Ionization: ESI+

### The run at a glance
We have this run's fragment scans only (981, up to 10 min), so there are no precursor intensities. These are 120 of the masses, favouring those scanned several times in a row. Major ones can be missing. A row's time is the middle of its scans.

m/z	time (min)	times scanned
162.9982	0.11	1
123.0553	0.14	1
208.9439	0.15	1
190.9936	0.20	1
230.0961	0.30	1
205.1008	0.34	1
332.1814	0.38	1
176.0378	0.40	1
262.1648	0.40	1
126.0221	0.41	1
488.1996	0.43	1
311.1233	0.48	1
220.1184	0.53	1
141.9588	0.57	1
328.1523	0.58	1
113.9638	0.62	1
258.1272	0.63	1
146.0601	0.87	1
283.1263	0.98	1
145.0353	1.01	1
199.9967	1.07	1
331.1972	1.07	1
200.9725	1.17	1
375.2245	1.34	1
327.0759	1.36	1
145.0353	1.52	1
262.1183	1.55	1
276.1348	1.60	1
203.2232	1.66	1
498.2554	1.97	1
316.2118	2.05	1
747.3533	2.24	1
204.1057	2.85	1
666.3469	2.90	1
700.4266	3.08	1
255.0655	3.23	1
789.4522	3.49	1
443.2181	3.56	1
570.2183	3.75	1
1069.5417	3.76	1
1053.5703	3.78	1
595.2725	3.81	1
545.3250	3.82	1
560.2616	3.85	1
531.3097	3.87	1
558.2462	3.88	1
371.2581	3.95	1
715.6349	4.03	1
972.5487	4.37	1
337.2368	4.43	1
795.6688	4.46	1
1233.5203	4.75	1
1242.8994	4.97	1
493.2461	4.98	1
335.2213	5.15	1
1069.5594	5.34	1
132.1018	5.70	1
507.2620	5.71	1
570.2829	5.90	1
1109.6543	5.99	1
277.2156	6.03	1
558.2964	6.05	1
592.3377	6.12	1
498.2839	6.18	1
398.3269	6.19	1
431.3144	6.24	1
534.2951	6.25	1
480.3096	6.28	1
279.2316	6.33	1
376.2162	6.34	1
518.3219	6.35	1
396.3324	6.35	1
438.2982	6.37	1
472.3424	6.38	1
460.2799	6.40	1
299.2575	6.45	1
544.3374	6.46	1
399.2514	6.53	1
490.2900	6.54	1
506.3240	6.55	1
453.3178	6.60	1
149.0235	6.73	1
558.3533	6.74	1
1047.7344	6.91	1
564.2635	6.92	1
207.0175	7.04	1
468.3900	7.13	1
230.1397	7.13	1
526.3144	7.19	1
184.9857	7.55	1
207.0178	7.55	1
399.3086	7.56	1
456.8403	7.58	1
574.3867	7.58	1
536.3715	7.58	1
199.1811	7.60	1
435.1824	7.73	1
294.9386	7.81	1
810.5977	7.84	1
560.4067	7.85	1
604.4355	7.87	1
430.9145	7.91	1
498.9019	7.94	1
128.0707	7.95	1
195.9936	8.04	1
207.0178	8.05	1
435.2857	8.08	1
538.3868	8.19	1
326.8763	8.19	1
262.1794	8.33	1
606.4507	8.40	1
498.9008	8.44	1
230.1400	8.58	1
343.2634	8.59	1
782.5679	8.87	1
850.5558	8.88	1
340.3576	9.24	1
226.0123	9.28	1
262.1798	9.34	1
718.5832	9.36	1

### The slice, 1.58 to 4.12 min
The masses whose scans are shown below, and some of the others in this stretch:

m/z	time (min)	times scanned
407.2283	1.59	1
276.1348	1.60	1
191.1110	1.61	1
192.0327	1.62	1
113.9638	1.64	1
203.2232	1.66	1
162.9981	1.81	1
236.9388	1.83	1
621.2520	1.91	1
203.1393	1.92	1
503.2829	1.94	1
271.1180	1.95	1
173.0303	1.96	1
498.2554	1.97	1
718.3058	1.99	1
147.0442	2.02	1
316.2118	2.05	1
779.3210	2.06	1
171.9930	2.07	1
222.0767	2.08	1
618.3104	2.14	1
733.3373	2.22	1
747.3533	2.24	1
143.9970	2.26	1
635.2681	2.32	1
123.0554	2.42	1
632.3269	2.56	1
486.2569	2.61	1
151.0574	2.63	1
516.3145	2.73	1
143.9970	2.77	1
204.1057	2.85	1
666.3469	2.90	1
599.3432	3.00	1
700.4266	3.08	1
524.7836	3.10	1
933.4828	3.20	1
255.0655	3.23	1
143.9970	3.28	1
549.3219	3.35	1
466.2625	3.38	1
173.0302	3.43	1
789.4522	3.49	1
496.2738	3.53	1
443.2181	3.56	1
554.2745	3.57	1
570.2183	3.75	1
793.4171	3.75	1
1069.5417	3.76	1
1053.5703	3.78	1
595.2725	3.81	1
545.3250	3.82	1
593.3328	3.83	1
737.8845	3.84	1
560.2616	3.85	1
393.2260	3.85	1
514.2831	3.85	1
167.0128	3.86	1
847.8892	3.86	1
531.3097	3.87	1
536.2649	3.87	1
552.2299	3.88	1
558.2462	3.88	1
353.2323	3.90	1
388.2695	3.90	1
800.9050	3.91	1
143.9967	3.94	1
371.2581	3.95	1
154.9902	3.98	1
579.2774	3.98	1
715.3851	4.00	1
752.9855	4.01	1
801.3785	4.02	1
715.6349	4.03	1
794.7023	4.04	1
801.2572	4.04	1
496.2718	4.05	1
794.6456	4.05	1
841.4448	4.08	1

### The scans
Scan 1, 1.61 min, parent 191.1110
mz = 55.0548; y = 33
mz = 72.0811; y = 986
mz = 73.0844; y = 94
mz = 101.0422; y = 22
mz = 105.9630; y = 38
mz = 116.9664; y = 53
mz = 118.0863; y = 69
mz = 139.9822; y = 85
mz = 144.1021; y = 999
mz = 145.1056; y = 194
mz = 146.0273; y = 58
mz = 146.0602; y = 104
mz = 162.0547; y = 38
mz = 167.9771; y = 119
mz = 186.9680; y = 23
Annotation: Composition C8H16NO4+; not identified further. Likely class: Carboxylic acids and derivatives. The selected precursor is its M+1 isotope peak.

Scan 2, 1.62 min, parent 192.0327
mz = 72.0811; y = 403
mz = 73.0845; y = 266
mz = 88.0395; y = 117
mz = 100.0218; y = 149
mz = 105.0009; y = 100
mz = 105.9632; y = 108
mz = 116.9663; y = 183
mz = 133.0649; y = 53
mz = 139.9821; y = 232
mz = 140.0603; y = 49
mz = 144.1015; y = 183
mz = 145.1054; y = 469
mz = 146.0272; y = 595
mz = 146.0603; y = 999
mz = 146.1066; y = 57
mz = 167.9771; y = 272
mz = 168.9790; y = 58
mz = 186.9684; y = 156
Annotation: Ion formula probably C6H10NO4S+. Much of the strong signal is not assigned to this ion.

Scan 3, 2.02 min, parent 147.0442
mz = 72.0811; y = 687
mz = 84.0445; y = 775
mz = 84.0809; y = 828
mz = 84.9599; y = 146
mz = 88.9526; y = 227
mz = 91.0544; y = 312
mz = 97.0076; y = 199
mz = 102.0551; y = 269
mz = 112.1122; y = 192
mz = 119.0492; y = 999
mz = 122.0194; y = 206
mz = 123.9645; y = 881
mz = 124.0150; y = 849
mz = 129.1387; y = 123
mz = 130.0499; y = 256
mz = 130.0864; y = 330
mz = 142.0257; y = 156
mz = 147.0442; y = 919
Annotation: Precursor loses CO to 119.0492. Fragments with one fitting formula: 91.0544 C7H7+, 84.0809 C5H10N+, 84.0445 C4H6NO+, 72.0811 C4H10N+. Formula: undetermined. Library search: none.

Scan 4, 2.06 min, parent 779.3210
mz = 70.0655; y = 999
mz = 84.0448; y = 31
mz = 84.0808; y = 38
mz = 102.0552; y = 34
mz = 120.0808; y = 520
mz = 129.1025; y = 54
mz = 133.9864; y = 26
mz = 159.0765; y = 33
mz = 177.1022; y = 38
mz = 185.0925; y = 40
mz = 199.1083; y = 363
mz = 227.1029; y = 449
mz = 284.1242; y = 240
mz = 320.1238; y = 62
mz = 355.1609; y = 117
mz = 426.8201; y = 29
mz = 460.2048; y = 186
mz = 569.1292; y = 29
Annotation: Ion formula probably C33H47N8O14+. Likely class: Polypeptides.
Fragment ions: 70.0655: C4H8N+; 120.0808: C8H10N+; 129.1025: C6H13N2O+; 185.0925: C8H13N2O3+; 199.1083: C9H15N2O3+; 227.1029: C10H15N2O4+; 284.1242: C12H18N3O5+; 320.1238: C15H18N3O5+

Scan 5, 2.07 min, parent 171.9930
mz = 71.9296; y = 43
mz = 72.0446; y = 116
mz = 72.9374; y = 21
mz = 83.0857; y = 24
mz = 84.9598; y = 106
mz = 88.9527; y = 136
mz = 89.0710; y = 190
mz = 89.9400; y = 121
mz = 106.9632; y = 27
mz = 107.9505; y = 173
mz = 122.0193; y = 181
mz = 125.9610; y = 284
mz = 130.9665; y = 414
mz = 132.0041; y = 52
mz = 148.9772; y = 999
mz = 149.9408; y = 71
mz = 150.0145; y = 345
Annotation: Likely inorganic or metal-containing ion.

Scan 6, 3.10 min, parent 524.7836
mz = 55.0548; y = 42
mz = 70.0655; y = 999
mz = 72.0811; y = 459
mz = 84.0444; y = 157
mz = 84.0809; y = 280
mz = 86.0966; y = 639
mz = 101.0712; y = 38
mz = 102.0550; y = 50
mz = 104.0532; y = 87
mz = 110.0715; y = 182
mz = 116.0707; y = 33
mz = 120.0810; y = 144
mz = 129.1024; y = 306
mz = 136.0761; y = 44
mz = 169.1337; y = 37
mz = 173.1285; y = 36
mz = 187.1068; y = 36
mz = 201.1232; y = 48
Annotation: Fragments with one fitting formula: 129.1024 C6H13N2O+, 120.0810 C8H10N+, 110.0715 C5H8N3+, 102.0550 C4H8NO2+, 86.0966 C5H12N+, 84.0809 C5H10N+, 84.0444 C4H6NO+, 72.0811 C4H10N+, 70.0655 C4H8N+. Formula: undetermined. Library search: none.

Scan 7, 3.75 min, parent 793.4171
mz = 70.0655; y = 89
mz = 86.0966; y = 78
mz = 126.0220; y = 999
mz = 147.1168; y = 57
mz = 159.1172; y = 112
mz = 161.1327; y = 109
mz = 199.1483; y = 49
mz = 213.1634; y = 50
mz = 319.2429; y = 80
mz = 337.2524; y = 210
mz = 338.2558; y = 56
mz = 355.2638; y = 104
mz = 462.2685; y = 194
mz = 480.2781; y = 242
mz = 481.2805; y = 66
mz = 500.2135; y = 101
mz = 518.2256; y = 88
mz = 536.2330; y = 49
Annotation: Fragments with one fitting formula: 161.1327 C12H17+, 159.1172 C12H15+, 147.1168 C11H15+, 86.0966 C5H12N+, 70.0655 C4H8N+. Formula: undetermined. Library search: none.

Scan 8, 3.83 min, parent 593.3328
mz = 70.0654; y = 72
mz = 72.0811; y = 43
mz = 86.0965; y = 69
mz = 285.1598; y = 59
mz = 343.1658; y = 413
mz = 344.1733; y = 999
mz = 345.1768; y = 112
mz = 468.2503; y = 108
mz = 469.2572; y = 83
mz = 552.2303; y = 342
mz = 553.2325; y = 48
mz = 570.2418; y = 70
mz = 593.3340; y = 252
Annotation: Likely formula C33H44N4O6 ([M+H]+, ion C33H45N4O6+). Likely class: Tetrapyrroles and derivatives.
Fragment ions: 70.0654: C4H8N+; 72.0811: C4H10N+; 86.0965: C5H12N+; 285.1598: C17H21N2O2+; 343.1658: C19H23N2O4+; 344.1733: C19H24N2O4+•; 468.2503: C26H34N3O5+; 593.3340: C33H45N4O6+ (precursor)
Candidates for C33H44N4O6 [M+H]+, with the chance of each: CCC1=C(C)C(Cc2[nH]c(C=C3N=C(CC4NC(=O)C(C)C4CC)C(C)=C3CCC(=O)O)c(CCC(=O)O)c2C)NC1=O (in silico) 16%; none of these 84%

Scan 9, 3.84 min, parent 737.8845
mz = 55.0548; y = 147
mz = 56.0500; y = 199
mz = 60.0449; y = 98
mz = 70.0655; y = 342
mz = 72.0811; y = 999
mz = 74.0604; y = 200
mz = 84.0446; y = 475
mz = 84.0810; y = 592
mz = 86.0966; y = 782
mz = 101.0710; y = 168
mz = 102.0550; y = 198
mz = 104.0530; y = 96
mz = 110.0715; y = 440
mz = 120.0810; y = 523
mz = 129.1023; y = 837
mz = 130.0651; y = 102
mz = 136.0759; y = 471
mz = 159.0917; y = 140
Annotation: Fragments with one fitting formula: 159.0917 C10H11N2+, 136.0759 C8H10NO+, 130.0651 C9H8N+, 129.1023 C6H13N2O+, 120.0810 C8H10N+, 110.0715 C5H8N3+, 102.0550 C4H8NO2+, 101.0710 C4H9N2O+, 86.0966 C5H12N+, 84.0810 C5H10N+, 84.0446 C4H6NO+, 74.0604 C3H8NO+, 72.0811 C4H10N+, 70.0655 C4H8N+, 60.0449 C2H6NO+, 56.0500 C3H6N+, 55.0548 C4H7+. Formula: undetermined. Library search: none.

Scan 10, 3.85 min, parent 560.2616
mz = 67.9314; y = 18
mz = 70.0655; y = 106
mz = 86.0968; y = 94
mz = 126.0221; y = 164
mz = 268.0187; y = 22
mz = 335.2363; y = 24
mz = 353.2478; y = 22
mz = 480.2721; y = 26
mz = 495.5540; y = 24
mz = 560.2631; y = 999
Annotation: Fragments with one fitting formula: 86.0968 C5H12N+, 70.0655 C4H8N+. Formula candidates: C29H42N3O4S2+ 0.16. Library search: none.

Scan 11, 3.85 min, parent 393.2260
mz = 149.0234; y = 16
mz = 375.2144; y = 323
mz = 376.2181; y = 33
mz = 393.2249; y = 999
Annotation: [M+Na]+ of C20H34O6; best candidate, uncertain: 6-keto-PGF1a, CCCCCC(O)C=CC1C(O)CC(O)C1CC(=O)CCCCC(=O)O. Likely class: Fatty Acyls.
Fragment ions: 149.0234: C8H5O3+; 375.2144: C20H32NaO5+; 393.2249: C20H34NaO6+ (precursor)
Candidates for C20H34O6 [M+Na]+, with the chance of each: 6-keto-PGF1a, CCCCCC(O)C=CC1C(O)CC(O)C1CC(=O)CCCCC(=O)O 65%; TXB2, CCCCCC(O)C=CC1OC(O)CC(O)C1CC=CCCCC(=O)O 12%; 19R-Hydroxy-PGE1, CC(O)CCCC(O)C=CC1C(O)CC(=O)C1CCCCCCC(=O)O 6%; none of these 17%

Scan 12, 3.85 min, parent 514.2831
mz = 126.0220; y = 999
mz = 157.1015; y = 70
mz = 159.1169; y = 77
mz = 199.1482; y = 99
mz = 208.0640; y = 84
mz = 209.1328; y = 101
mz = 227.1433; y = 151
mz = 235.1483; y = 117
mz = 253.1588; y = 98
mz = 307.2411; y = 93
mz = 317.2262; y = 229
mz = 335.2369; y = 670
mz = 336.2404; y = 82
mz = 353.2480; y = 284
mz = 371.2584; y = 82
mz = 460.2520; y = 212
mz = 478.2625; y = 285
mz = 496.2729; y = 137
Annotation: [M+H]+ of C26H43NO7S; best candidate, uncertain: 7-oxo-taurodeoxycholate, CC(CCC(=O)NCCS(=O)(=O)O)C1CCC2C3C(=O)CC4CC(O)CCC4(C)C3CC(O)C12C. Likely class: Steroids and steroid derivatives.
Fragment ions: 126.0220: C2H8NO3S+; 157.1015: C12H13+; 159.1169: C12H15+; 199.1482: C15H19+; 208.0640: C7H14NO4S+; 209.1328: C16H17+; 227.1433: C16H19O+; 235.1483: C18H19+; 253.1588: C18H21O+; 307.2411: C23H31+; 317.2262: C24H29+; 335.2369: C24H31O+; 353.2480: C24H33O2+; 371.2584: C24H35O3+; 460.2520: C26H38NO4S+; 478.2625: C26H40NO5S+; 496.2729: C26H42NO6S+
Candidates for C26H43NO7S [M+H]+, with the chance of each: 7-oxo-taurodeoxycholate, CC(CCC(=O)NCCS(=O)(=O)O)C1CCC2C3C(=O)CC4CC(O)CCC4(C)C3CC(O)C12C 54%; none of these 46%

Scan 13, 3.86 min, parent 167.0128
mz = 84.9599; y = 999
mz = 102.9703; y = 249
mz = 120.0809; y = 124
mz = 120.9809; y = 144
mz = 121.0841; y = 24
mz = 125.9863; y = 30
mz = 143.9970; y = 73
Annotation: Probably not a sample metabolite as such: calcium adduct ion, CaC5H7N2O2+.

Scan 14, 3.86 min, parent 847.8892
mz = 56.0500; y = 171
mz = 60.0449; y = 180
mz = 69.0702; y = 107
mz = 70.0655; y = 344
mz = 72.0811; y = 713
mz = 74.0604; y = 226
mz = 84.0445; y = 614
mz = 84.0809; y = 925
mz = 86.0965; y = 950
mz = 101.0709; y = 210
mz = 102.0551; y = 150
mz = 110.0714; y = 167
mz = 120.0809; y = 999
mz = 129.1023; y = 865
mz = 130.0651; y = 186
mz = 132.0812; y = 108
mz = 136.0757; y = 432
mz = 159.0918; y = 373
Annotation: Fragments with one fitting formula: 159.0918 C10H11N2+, 136.0757 C8H10NO+, 132.0812 C9H10N+, 130.0651 C9H8N+, 129.1023 C6H13N2O+, 120.0809 C8H10N+, 110.0714 C5H8N3+, 102.0551 C4H8NO2+, 101.0709 C4H9N2O+, 86.0965 C5H12N+, 84.0809 C5H10N+, 84.0445 C4H6NO+, 74.0604 C3H8NO+, 72.0811 C4H10N+, 70.0655 C4H8N+, 69.0702 C5H9+, 60.0449 C2H6NO+, 56.0500 C3H6N+. Formula: undetermined. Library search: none.

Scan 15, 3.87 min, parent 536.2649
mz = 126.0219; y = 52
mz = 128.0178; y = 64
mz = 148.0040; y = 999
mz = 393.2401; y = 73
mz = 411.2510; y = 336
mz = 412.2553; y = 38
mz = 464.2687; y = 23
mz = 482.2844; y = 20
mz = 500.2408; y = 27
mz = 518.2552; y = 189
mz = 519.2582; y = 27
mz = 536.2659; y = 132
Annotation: Appears at about the same time as scan 12, and the two masses fit one molecule, C26H43NO7S, as [M+H]+ there and [M+Na]+ here. From this scan alone: Tentatively CC(CCC(=O)NCCS(=O)(=O)O)C1CCC2C3C(O)CC4CC(O)CCC4(C)C3CC(=O)C12C or a related isomer (C26H43NO7S, [M+Na]+). Likely class: Steroids and steroid derivatives.
Fragment ions: 126.0219: C2H8NO3S+; 411.2510: C24H36NaO4+; 518.2552: C26H41NNaO6S+; 536.2659: C26H43NNaO7S+ (precursor)

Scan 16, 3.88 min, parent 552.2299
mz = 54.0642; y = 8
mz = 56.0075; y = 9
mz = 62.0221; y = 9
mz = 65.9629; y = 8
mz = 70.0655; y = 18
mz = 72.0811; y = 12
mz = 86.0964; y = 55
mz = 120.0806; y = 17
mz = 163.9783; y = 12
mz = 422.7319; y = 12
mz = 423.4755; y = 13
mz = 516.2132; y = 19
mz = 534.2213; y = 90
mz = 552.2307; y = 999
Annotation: Precursor loses H2O to 534.2213. Formula candidates: C20H40N3NaO11P+ 0.60; C27H35N3NaO8+ 0.12. Top candidate: [M+Na]+ of C20H40N3O11P. Assuming C20H40N3NaO11P+: fragment formulas: 534.2213 C20H38N3NaO10P+, 120.0806 C8H10N+, 86.0964 C5H12N+, 72.0811 C4H10N+, 70.0655 C4H8N+. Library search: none.

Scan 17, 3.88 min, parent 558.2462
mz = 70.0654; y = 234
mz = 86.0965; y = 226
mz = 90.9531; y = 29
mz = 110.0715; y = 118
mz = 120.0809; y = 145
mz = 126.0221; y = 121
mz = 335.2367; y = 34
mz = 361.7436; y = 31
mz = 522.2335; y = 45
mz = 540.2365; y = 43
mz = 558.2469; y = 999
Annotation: Appears at about the same time as scan 12, and the two masses fit one molecule, C26H43NO7S, as [M+H]+ there and [M+2Na-H]+ here. From this scan alone: Precursor loses H2O to 540.2365. Fragments with one fitting formula: 120.0809 C8H10N+, 110.0715 C5H8N3+, 86.0965 C5H12N+, 70.0654 C4H8N+. Formula candidates: C28H36N3O9+ 0.12. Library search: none.

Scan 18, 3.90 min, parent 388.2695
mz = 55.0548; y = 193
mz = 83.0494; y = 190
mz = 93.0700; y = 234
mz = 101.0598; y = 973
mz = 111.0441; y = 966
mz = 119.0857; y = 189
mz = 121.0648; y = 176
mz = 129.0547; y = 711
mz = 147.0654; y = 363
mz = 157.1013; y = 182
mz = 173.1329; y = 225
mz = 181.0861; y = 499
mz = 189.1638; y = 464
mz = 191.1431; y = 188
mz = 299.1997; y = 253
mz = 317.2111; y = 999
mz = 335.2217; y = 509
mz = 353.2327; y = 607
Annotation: Comes out with scan 11, and together they fit one molecule, C20H34O6, as [M+Na]+ there and [M+NH4]+ here. [M+NH4]+ of C20H34O6; best candidate, uncertain: 6-keto-PGF1a, CCCCCC(O)C=CC1C(O)CC(O)C1CC(=O)CCCCC(=O)O. Likely class: Fatty Acyls.
Fragment ions: 55.0548: C4H7+; 83.0494: C5H7O+; 93.0700: C7H9+; 101.0598: C5H9O2+; 111.0441: C6H7O2+; 119.0857: C9H11+; 121.0648: C8H9O+; 129.0547: C6H9O3+; 147.0654: C6H11O4+; 157.1013: C12H13+; 173.1329: C13H17+; 181.0861: C10H13O3+; 189.1638: C14H21+; 191.1431: C13H19O+; 299.1997: C20H27O2+; 317.2111: C20H29O3+; 335.2217: C20H31O4+; 353.2327: C20H33O5+
Candidates for C20H34O6 [M+NH4]+, with the chance of each: 6-keto-PGF1a, CCCCCC(O)C=CC1C(O)CC(O)C1CC(=O)CCCCC(=O)O 60%; CCCCCC(O)C=CC1C(O)CC2OC(C(O)CCCC(=O)O)CC21 5%; CCCCCC=CCC(O)C=CC(O)C1CC(O)C(CCCC(=O)O)O1 4%; none of these 31%

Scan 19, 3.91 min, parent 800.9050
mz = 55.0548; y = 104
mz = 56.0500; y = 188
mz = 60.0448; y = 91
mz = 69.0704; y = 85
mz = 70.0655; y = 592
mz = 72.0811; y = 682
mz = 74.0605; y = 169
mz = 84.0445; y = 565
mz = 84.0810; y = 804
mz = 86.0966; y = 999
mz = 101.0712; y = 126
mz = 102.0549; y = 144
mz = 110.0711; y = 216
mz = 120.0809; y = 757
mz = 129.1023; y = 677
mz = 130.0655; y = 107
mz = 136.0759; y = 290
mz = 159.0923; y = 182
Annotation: Fragments with one fitting formula: 159.0923 C10H11N2+, 136.0759 C8H10NO+, 130.0655 C9H8N+, 129.1023 C6H13N2O+, 120.0809 C8H10N+, 110.0711 C5H8N3+, 102.0549 C4H8NO2+, 101.0712 C4H9N2O+, 86.0966 C5H12N+, 84.0810 C5H10N+, 84.0445 C4H6NO+, 74.0605 C3H8NO+, 72.0811 C4H10N+, 70.0655 C4H8N+, 69.0704 C5H9+, 60.0448 C2H6NO+, 56.0500 C3H6N+, 55.0548 C4H7+. Formula: undetermined. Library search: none.

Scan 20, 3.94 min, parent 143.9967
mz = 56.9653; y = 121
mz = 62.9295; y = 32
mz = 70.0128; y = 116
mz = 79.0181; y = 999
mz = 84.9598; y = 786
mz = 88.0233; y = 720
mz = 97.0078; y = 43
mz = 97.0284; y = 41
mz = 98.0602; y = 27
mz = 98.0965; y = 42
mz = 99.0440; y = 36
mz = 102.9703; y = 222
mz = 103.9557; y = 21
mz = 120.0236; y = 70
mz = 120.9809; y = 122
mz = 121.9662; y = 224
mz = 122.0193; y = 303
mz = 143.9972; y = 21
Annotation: Likely inorganic or metal-containing ion. This scan alone may not settle the call.

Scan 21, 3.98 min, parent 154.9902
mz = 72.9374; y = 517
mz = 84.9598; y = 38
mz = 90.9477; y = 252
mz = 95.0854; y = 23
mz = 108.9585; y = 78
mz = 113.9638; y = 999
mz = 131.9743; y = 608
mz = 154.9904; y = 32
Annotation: Likely inorganic or metal-containing ion.

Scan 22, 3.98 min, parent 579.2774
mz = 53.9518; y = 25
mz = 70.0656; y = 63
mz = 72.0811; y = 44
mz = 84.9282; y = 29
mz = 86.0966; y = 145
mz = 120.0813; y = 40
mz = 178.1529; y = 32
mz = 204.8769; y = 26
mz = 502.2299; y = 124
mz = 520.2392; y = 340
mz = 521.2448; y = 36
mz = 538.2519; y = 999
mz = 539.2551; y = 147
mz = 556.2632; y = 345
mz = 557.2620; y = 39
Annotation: Ion formula probably C26H47N2O8S2+. This ion alone may not settle the call.
Fragment ions: 70.0656: C4H8N+; 72.0811: C4H10N+; 86.0966: C5H12N+; 120.0813: C8H10N+; 502.2299: C24H40NO6S2+; 520.2392: C24H42NO7S2+; 538.2519: C24H44NO8S2+

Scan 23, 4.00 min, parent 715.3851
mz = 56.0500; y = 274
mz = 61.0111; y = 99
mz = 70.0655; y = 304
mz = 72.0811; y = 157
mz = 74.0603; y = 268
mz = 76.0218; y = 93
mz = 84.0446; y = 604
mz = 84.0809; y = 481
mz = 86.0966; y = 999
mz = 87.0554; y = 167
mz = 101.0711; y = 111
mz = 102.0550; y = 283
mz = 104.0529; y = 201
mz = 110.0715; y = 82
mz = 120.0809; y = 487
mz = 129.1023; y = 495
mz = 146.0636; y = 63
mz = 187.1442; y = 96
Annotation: Fragments with one fitting formula: 129.1023 C6H13N2O+, 120.0809 C8H10N+, 110.0715 C5H8N3+, 102.0550 C4H8NO2+, 101.0711 C4H9N2O+, 87.0554 C3H7N2O+, 86.0966 C5H12N+, 84.0809 C5H10N+, 84.0446 C4H6NO+, 74.0603 C3H8NO+, 72.0811 C4H10N+, 70.0655 C4H8N+, 56.0500 C3H6N+. Formula: undetermined. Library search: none.

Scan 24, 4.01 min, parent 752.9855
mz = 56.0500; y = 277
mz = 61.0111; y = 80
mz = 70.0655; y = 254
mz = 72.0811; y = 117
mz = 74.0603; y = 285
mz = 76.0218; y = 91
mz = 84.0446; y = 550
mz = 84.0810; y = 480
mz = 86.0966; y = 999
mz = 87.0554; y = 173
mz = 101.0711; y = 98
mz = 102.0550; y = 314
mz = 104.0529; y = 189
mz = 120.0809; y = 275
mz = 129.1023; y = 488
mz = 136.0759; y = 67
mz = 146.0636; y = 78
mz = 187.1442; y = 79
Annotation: Fragments with one fitting formula: 136.0759 C8H10NO+, 129.1023 C6H13N2O+, 120.0809 C8H10N+, 102.0550 C4H8NO2+, 101.0711 C4H9N2O+, 87.0554 C3H7N2O+, 86.0966 C5H12N+, 84.0810 C5H10N+, 84.0446 C4H6NO+, 74.0603 C3H8NO+, 72.0811 C4H10N+, 70.0655 C4H8N+, 56.0500 C3H6N+. Formula: undetermined. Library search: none.

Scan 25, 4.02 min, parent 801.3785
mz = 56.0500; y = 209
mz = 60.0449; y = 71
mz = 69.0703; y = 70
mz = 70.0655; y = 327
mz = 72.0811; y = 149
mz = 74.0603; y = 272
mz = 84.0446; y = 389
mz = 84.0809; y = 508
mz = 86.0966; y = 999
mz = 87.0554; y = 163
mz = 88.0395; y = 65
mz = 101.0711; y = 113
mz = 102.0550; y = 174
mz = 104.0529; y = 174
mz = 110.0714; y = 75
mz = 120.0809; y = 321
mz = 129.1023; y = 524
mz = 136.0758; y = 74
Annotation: Fragments with one fitting formula: 136.0758 C8H10NO+, 129.1023 C6H13N2O+, 120.0809 C8H10N+, 110.0714 C5H8N3+, 102.0550 C4H8NO2+, 101.0711 C4H9N2O+, 88.0395 C3H6NO2+, 87.0554 C3H7N2O+, 86.0966 C5H12N+, 84.0809 C5H10N+, 84.0446 C4H6NO+, 74.0603 C3H8NO+, 72.0811 C4H10N+, 70.0655 C4H8N+, 69.0703 C5H9+, 60.0449 C2H6NO+, 56.0500 C3H6N+. Formula: undetermined. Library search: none.

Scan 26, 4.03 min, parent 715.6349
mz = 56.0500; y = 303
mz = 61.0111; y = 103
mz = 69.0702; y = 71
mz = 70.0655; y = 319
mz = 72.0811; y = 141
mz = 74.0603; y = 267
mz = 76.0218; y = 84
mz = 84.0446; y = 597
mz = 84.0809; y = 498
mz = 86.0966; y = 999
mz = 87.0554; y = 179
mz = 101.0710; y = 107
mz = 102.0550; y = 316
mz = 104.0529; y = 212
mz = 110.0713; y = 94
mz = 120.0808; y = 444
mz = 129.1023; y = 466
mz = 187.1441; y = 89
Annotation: Formula candidates: C45H83N2O4+ 0.56. Assuming C45H83N2O4+: peaks explained: 187.1441 C9H19N2O2+, 129.1023 C6H13N2O+, 120.0808 C8H10N+, 102.0550 C4H8NO2+, 101.0710 C4H9N2O+, 87.0554 C3H7N2O+, 86.0966 C5H12N+, 84.0809 C5H10N+, 84.0446 C4H6NO+, 74.0603 C3H8NO+, 72.0811 C4H10N+, 70.0655 C4H8N+, 69.0702 C5H9+, 56.0500 C3H6N+. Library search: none.

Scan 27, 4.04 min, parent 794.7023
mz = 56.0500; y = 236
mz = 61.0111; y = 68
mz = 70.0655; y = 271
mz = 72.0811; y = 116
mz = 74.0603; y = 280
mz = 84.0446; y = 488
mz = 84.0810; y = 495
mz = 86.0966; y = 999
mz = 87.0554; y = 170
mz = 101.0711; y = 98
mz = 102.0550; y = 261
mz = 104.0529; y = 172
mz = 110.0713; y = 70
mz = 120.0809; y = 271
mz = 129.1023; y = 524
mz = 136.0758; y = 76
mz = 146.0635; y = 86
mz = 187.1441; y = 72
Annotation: Fragments with one fitting formula: 136.0758 C8H10NO+, 129.1023 C6H13N2O+, 120.0809 C8H10N+, 110.0713 C5H8N3+, 102.0550 C4H8NO2+, 101.0711 C4H9N2O+, 87.0554 C3H7N2O+, 86.0966 C5H12N+, 84.0810 C5H10N+, 84.0446 C4H6NO+, 74.0603 C3H8NO+, 72.0811 C4H10N+, 70.0655 C4H8N+, 56.0500 C3H6N+. Formula: undetermined. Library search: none.

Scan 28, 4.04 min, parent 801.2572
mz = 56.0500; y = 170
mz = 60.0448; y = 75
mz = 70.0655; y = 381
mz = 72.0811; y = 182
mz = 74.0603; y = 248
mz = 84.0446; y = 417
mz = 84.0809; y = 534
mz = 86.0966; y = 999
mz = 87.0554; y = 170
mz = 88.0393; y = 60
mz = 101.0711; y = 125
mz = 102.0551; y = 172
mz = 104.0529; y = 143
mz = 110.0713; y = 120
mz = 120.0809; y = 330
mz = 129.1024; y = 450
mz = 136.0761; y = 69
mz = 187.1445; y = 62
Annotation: Fragments with one fitting formula: 136.0761 C8H10NO+, 129.1024 C6H13N2O+, 120.0809 C8H10N+, 110.0713 C5H8N3+, 102.0551 C4H8NO2+, 101.0711 C4H9N2O+, 88.0393 C3H6NO2+, 87.0554 C3H7N2O+, 86.0966 C5H12N+, 84.0809 C5H10N+, 84.0446 C4H6NO+, 74.0603 C3H8NO+, 72.0811 C4H10N+, 70.0655 C4H8N+, 60.0448 C2H6NO+, 56.0500 C3H6N+. Formula: undetermined. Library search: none.

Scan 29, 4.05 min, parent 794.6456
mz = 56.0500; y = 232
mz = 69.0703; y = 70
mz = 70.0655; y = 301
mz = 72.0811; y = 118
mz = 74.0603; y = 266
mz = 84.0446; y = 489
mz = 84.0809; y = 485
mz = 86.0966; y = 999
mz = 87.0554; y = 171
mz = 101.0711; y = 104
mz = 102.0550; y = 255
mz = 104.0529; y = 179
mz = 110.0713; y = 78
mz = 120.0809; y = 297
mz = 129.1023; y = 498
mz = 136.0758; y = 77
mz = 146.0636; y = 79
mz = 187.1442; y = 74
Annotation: Fragments with one fitting formula: 136.0758 C8H10NO+, 129.1023 C6H13N2O+, 120.0809 C8H10N+, 110.0713 C5H8N3+, 102.0550 C4H8NO2+, 101.0711 C4H9N2O+, 87.0554 C3H7N2O+, 86.0966 C5H12N+, 84.0809 C5H10N+, 84.0446 C4H6NO+, 74.0603 C3H8NO+, 72.0811 C4H10N+, 70.0655 C4H8N+, 69.0703 C5H9+, 56.0500 C3H6N+. Formula: undetermined. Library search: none.

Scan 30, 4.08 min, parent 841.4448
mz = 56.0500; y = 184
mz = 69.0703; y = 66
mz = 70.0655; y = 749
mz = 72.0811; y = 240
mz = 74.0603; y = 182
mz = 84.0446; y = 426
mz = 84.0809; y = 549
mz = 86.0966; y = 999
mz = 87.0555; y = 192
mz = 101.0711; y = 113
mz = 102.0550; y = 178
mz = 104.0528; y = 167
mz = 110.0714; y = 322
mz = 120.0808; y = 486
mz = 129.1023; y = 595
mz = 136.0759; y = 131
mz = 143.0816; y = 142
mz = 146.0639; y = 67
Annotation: Fragments with one fitting formula: 143.0816 C6H11N2O2+, 136.0759 C8H10NO+, 129.1023 C6H13N2O+, 120.0808 C8H10N+, 110.0714 C5H8N3+, 102.0550 C4H8NO2+, 101.0711 C4H9N2O+, 87.0555 C3H7N2O+, 86.0966 C5H12N+, 84.0809 C5H10N+, 84.0446 C4H6NO+, 74.0603 C3H8NO+, 72.0811 C4H10N+, 70.0655 C4H8N+, 69.0703 C5H9+, 56.0500 C3H6N+. Formula: undetermined. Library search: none.

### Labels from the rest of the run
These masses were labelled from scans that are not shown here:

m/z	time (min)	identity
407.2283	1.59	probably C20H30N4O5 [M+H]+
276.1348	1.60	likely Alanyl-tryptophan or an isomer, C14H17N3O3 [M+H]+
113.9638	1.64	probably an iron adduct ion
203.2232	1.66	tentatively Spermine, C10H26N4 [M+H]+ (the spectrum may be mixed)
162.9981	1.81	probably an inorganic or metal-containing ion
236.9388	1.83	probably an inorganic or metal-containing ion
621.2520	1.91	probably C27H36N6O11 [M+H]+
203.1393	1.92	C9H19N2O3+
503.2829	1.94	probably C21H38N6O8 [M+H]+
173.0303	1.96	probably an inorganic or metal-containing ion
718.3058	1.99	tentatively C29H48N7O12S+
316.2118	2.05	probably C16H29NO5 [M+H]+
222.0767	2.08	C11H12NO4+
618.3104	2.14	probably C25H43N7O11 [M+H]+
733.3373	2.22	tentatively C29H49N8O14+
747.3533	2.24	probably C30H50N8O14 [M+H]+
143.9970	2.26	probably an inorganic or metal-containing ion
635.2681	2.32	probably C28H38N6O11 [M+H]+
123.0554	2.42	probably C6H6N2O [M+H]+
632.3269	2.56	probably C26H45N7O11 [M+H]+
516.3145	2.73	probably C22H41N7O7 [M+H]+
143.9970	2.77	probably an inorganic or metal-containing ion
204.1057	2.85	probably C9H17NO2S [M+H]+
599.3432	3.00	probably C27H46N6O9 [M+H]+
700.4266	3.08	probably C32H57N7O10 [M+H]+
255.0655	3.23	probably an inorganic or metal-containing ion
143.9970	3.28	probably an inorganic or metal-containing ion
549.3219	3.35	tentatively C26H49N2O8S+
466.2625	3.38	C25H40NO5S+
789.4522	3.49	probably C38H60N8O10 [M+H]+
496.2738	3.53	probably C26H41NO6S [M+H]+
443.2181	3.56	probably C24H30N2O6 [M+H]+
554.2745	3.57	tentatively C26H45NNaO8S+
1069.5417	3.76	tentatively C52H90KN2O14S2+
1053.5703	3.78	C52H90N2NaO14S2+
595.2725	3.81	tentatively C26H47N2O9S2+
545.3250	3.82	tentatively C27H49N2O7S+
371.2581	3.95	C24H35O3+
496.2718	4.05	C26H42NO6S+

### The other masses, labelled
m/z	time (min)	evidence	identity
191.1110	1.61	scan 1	perhaps an isotope peak of C8H16NO4+
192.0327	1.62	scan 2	tentatively C6H10NO4S+ (the spectrum may be mixed)
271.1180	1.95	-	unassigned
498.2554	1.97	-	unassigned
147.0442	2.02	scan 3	unassigned
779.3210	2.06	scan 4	tentatively C33H47N8O14+
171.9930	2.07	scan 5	probably an inorganic or metal-containing ion
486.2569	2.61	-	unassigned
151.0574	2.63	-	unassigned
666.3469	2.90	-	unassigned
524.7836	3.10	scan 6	unassigned
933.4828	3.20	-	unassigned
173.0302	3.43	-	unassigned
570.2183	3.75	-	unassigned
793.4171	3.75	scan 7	unassigned
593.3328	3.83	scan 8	probably C33H44N4O6 [M+H]+
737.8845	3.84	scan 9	unassigned
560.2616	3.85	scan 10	unassigned
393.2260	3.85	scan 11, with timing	probably [M+Na]+ of the molecule that gives 388.2695 (tentatively 6-keto-PGF1a)
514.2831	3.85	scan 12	tentatively 7-oxo-taurodeoxycholate, C26H43NO7S [M+H]+
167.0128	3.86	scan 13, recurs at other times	probably a calcium adduct ion (perhaps background, or a peak's tail)
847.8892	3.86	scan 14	unassigned
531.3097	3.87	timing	probably [M+NH4]+ of the molecule that gives 514.2831 (tentatively 7-oxo-taurodeoxycholate)
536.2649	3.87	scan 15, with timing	tentatively CC(CCC(=O)NCCS(=O)(=O)O)C1CCC2C3C(O)CC4CC(O)CCC4(C)C3CC(=O)C12C or an isomer, C26H43NO7S [M+Na]+, though it may just be [M+Na]+ of the molecule that gives 514.2831 (tentatively 7-oxo-taurodeoxycholate)
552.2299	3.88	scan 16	unassigned
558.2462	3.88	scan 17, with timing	probably [M+2Na-H]+ of the molecule that gives 514.2831 (tentatively 7-oxo-taurodeoxycholate)
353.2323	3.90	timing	probably [M+H-H2O]+ of the molecule that gives 388.2695 (tentatively 6-keto-PGF1a)
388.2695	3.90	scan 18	tentatively 6-keto-PGF1a, C20H34O6 [M+NH4]+
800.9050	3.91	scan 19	unassigned
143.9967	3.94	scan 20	probably an inorganic or metal-containing ion
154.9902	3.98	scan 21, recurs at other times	probably an inorganic or metal-containing ion (perhaps background, or a peak's tail)
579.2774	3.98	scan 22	tentatively C26H47N2O8S2+
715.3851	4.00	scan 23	unassigned
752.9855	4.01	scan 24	unassigned
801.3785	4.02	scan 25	unassigned
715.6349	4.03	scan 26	unassigned
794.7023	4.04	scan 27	unassigned
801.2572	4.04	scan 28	unassigned
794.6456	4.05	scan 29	unassigned
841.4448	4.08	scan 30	unassigned

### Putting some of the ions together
- At 3.85 min, 3 masses probably come from one molecule, tentatively 7-oxo-taurodeoxycholate (C26H43NO7S): 514.2831 [M+H]+, 531.3097 [M+NH4]+ and 558.2462 [M+2Na-H]+.
- At 3.90 min, 3 masses probably come from one molecule, tentatively 6-keto-PGF1a (C20H34O6): 388.2695 [M+NH4]+, 393.2260 [M+Na]+ and 353.2323 [M+H-H2O]+.